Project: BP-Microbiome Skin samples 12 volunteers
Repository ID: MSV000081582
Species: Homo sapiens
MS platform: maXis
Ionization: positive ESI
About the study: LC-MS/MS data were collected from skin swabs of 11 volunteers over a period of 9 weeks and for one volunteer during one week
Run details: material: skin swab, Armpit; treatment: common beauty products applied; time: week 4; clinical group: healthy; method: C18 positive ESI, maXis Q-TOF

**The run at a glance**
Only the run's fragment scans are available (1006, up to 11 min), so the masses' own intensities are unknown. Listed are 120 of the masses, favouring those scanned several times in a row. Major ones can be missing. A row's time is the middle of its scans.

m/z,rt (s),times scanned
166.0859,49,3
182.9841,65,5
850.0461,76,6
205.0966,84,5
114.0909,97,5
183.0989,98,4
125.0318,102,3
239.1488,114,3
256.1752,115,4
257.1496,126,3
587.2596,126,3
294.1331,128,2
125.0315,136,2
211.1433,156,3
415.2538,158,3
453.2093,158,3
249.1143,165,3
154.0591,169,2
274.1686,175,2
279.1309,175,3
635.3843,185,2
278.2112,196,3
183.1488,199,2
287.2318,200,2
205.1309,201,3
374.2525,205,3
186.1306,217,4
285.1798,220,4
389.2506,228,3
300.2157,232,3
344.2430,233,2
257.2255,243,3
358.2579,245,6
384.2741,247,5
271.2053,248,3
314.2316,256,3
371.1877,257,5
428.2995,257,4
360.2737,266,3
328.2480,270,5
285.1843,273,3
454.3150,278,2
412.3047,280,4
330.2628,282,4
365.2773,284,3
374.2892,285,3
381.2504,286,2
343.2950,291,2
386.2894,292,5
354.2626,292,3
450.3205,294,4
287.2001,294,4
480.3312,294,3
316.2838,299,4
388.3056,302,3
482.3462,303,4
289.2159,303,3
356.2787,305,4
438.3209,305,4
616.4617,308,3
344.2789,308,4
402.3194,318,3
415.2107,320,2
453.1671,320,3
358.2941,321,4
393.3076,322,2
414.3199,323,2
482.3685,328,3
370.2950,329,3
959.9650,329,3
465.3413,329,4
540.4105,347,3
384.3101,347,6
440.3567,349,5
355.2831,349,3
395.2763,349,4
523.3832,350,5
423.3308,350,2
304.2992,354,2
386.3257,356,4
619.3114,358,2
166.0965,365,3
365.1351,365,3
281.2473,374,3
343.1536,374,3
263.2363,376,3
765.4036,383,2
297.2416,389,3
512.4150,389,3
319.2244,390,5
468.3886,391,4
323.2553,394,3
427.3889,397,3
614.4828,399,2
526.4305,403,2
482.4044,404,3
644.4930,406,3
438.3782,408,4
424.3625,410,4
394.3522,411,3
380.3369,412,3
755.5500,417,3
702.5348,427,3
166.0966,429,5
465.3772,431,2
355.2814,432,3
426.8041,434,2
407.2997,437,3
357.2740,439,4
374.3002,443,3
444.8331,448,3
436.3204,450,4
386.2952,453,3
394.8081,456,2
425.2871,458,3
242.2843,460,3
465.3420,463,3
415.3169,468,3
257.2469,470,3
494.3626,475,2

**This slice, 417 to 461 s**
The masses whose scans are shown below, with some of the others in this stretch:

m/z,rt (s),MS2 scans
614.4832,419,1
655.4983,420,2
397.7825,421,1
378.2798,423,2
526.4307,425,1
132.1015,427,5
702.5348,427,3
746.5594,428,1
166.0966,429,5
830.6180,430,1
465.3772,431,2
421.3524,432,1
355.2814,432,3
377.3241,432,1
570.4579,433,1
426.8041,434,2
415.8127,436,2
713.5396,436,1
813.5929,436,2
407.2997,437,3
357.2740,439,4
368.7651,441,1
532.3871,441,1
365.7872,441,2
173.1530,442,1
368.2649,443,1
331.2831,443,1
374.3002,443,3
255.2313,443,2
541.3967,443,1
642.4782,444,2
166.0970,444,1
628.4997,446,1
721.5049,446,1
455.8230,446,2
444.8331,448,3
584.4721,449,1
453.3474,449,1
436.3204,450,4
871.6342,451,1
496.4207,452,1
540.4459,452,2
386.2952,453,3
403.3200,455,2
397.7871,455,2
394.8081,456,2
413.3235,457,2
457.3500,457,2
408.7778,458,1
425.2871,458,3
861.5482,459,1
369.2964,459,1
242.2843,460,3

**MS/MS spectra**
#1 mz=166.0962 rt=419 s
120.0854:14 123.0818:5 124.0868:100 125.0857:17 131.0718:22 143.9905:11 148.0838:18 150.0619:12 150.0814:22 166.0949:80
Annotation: Tentative formulas, best first: C8H12N3O+, score 0.19.

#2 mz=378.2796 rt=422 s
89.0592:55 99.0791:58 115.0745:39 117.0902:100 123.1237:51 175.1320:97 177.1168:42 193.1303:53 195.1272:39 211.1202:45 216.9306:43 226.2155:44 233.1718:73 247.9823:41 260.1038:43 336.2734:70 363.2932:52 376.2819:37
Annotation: Low-mass fragments fit 89.0592 C4H9O2+. Often a marker: 89.0592 (polyethylene glycol unit); isomers are possible.

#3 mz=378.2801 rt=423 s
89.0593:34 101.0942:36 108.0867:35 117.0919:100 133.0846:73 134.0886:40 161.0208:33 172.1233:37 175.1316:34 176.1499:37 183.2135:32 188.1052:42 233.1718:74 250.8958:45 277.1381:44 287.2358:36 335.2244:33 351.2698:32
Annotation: Losses from the precursor: HCN to 351.2698. Low-mass fragments fit 117.0919 C6H13O2+, 89.0593 C4H9O2+. Often a marker: 89.0593 (polyethylene glycol unit); isomers are possible.

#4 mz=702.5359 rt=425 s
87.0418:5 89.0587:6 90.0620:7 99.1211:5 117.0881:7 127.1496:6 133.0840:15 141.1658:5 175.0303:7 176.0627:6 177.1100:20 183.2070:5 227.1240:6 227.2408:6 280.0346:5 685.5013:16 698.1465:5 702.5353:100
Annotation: Tentative composition C35H76NO12+.

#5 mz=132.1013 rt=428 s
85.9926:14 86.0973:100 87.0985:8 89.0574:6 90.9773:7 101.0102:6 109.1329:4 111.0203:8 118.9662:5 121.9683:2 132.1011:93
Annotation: [M+H]+ of C6H13NO2; a weak lead is Leucine, CC(C)CC(N)C(=O)O or something close to it. (p = 0.59). Class: Carboxylic acids and derivatives. This scan alone may not settle the call.
Peak formulas, by exact mass: 86.0973 = C5H12N+ (CH2O2 lost); 132.1011 = precursor

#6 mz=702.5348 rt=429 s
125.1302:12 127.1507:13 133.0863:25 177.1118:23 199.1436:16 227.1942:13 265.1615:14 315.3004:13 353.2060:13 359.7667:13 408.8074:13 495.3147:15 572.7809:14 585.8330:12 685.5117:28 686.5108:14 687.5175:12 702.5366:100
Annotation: Tentative composition C35H76NO12+. This scan alone may not settle the call.

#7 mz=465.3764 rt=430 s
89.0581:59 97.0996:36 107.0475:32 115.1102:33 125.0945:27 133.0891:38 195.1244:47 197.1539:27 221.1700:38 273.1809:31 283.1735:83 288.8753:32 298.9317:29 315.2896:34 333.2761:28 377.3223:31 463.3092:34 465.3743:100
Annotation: Tentative composition C25H53O7+. This scan alone may not settle the call. Some main peaks are unassigned, so the spectrum may be mixed.

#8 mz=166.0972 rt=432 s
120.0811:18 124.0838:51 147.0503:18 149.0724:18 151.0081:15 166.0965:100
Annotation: The ion is C8H12N3O+. This scan alone may not settle the call.

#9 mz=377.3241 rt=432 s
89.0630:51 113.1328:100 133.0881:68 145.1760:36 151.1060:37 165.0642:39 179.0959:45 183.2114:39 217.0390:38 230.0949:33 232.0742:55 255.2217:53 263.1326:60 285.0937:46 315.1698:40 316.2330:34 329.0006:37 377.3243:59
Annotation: The ion is C21H45O5+. This scan alone may not settle the call. Some main peaks are unassigned, so the spectrum may be mixed.

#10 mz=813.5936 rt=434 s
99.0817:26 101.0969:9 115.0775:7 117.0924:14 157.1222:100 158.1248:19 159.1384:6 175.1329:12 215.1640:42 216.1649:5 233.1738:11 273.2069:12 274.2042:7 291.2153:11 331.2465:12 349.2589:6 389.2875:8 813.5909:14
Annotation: Low-mass fragments fit 101.0969 C6H13O+, 99.0817 C6H11O+.

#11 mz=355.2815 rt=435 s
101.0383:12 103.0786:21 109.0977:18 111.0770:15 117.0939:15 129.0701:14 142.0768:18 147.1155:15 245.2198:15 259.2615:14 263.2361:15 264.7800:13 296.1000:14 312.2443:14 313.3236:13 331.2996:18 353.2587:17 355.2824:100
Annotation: Tentative composition C21H39O4+. This scan alone may not settle the call.

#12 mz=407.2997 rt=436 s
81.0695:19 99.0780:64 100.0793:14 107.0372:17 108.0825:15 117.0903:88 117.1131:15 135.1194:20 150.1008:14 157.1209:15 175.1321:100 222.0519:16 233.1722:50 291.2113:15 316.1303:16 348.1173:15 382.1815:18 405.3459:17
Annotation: Tentative composition C21H43O7+. Some main peaks are unassigned, so the spectrum may be mixed.

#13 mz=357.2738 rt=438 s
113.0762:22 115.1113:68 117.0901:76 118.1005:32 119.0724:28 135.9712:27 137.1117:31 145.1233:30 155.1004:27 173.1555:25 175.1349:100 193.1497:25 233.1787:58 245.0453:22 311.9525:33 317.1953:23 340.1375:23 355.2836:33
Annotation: Low-mass fragments fit 145.1233 C8H17O2+. Tentative formulas, best first: C19H37N2O4+, score 0.08.

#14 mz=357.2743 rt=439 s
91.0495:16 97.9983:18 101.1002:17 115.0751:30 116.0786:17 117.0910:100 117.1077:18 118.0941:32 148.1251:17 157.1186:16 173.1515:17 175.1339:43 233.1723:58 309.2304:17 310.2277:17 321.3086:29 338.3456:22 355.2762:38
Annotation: No confident match or formula.

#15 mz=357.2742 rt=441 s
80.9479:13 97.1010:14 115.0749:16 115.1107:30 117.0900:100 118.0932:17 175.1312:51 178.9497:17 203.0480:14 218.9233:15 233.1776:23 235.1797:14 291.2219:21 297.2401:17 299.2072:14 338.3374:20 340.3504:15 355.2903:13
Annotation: Low-mass fragments fit 97.1010 C7H13+. Tentative formulas, best first: C19H37N2O4+, score 0.17.

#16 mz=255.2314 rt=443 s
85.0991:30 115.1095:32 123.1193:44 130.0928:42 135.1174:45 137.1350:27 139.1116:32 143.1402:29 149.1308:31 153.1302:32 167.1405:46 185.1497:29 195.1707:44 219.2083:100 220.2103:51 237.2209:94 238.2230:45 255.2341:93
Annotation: The ion is C16H31O2+. Some main peaks are unassigned, so the spectrum may be mixed.

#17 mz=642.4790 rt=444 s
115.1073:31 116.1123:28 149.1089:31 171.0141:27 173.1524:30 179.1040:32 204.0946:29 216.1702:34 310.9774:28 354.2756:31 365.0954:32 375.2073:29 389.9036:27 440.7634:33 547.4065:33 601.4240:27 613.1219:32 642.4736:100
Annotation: Tentative composition C32H68NO11+. This scan alone may not settle the call. Some main peaks are unassigned, so the spectrum may be mixed.

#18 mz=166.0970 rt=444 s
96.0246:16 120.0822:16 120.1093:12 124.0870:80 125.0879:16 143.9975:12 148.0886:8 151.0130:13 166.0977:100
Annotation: Tentative composition C8H12N3O+. This scan alone may not settle the call.

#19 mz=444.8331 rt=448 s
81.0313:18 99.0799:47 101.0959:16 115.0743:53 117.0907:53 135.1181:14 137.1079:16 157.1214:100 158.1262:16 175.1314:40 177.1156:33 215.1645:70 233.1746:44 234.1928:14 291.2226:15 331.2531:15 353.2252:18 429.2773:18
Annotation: Low-mass fragments fit 137.1079 C8H13N2+, 135.1181 C10H15+.

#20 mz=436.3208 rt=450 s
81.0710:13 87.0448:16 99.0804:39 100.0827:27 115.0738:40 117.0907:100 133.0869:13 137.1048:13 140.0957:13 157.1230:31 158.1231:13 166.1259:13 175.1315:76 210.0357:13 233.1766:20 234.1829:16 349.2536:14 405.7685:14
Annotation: Low-mass fragments fit 87.0448 C4H7O2+, 81.0710 C6H9+.

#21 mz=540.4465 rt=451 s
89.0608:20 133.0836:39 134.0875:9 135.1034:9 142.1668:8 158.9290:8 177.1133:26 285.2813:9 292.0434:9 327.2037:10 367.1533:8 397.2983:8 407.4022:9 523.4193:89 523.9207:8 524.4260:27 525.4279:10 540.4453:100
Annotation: Tentative composition C28H62NO8+. This scan alone may not settle the call. (p = 0.72).
Chance of each structure for C28H58O8 [M+NH4]+: CCCCCCCCCCCCCCOCCOCCOCCOCCOCCOCCOCCO 0.24; none of these 0.76
Peak formulas, by exact mass: 327.2037 = C14H31O8+; 523.4193 = C28H59O8+ (NH3 lost); 540.4453 = precursor

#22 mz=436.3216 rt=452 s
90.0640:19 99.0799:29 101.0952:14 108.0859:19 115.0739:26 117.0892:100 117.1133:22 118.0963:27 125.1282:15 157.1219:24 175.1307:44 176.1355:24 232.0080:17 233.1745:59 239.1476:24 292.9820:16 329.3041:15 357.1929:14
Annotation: Low-mass fragments fit 118.0963 C4H12N3O+, 117.1133 C4H13N4+.

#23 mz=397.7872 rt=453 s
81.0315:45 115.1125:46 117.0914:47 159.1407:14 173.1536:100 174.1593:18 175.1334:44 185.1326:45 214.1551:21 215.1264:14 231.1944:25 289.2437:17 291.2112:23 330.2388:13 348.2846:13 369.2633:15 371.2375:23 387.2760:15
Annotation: Low-mass fragments fit 115.1125 C7H15O+.

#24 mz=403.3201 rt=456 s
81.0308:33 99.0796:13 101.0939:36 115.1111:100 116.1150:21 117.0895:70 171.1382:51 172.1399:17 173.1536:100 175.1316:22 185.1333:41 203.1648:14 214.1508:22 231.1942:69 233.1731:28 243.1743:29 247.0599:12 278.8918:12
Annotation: Tentative formulas, best first: C26H43O3+, score 0.76. Assuming C26H43O3+: peaks explained: 243.1743 C17H23O+, 231.1942 C13H27O3+, 203.1648 C11H23O3+, 185.1333 C14H17+, 175.1316 C9H19O3+, 173.1536 C10H21O2+, 171.1382 C10H19O2+, 117.0895 C6H13O2+, 115.1111 C7H15O+, 99.0796 C6H11O+.

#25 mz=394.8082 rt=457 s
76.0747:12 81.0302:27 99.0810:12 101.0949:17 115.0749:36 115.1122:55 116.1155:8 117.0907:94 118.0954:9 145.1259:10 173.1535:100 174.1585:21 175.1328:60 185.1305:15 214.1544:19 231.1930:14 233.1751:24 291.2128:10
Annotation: Low-mass fragments fit 76.0747 C3H10NO+.

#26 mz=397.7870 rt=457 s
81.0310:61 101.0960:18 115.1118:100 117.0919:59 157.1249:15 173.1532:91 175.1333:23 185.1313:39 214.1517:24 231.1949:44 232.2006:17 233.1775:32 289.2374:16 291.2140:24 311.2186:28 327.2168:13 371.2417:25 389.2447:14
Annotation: Low-mass fragments fit 117.0919 C6H13O2+.

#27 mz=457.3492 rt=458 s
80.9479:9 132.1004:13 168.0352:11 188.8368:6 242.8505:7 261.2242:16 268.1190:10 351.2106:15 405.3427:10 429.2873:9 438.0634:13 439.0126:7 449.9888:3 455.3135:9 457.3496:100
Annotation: Tentative composition C24H50NaO6+. This ion alone may not settle the call.

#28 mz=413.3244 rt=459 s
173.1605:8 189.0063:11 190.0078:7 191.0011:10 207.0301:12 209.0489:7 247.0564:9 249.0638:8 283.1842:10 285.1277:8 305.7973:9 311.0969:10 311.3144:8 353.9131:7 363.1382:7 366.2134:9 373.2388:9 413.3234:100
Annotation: Tentative composition C22H46NaO5+. This ion alone may not settle the call.

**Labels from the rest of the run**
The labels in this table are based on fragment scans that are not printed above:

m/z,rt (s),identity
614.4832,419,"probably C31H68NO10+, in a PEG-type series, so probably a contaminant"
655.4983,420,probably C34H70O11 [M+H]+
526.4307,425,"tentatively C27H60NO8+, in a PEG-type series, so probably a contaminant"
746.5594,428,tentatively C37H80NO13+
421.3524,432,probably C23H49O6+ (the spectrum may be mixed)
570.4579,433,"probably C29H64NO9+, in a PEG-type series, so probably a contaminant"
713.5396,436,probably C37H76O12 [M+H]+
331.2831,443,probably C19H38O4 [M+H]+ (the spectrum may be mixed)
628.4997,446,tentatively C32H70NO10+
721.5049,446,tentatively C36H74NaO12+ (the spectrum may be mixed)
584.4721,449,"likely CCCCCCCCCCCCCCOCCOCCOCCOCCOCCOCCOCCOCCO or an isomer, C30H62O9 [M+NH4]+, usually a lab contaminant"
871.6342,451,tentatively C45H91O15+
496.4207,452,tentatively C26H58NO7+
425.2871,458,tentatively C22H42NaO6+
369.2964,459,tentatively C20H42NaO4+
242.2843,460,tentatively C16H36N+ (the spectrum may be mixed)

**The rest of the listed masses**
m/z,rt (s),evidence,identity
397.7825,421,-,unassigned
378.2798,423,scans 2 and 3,unassigned
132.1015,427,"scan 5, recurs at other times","tentatively Leucine or an isomer, C6H13NO2 [M+H]+ (perhaps background, or a peak's tail)"
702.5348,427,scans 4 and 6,tentatively C35H76NO12+
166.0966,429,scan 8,probably C8H12N3O+
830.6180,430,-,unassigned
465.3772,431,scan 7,tentatively C25H53O7+ (the spectrum may be mixed)
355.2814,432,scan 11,tentatively C21H39O4+
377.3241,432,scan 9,probably C21H45O5+ (the spectrum may be mixed)
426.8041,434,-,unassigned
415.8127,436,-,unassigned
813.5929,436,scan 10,unassigned
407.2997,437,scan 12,tentatively C21H43O7+ (the spectrum may be mixed)
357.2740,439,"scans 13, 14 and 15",unassigned
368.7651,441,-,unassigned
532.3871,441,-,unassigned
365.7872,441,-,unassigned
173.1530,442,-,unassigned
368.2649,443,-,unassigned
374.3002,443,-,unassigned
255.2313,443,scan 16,probably C16H31O2+ (the spectrum may be mixed)
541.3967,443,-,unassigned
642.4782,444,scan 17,tentatively C32H68NO11+ (the spectrum may be mixed)
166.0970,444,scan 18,tentatively C8H12N3O+
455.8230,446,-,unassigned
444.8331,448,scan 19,unassigned
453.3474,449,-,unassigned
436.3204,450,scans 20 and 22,unassigned
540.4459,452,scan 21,tentatively C28H62NO8+
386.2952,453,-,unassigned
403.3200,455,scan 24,unassigned
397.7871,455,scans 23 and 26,unassigned
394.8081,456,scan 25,unassigned
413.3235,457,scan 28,tentatively C22H46NaO5+
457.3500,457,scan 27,tentatively C24H50NaO6+
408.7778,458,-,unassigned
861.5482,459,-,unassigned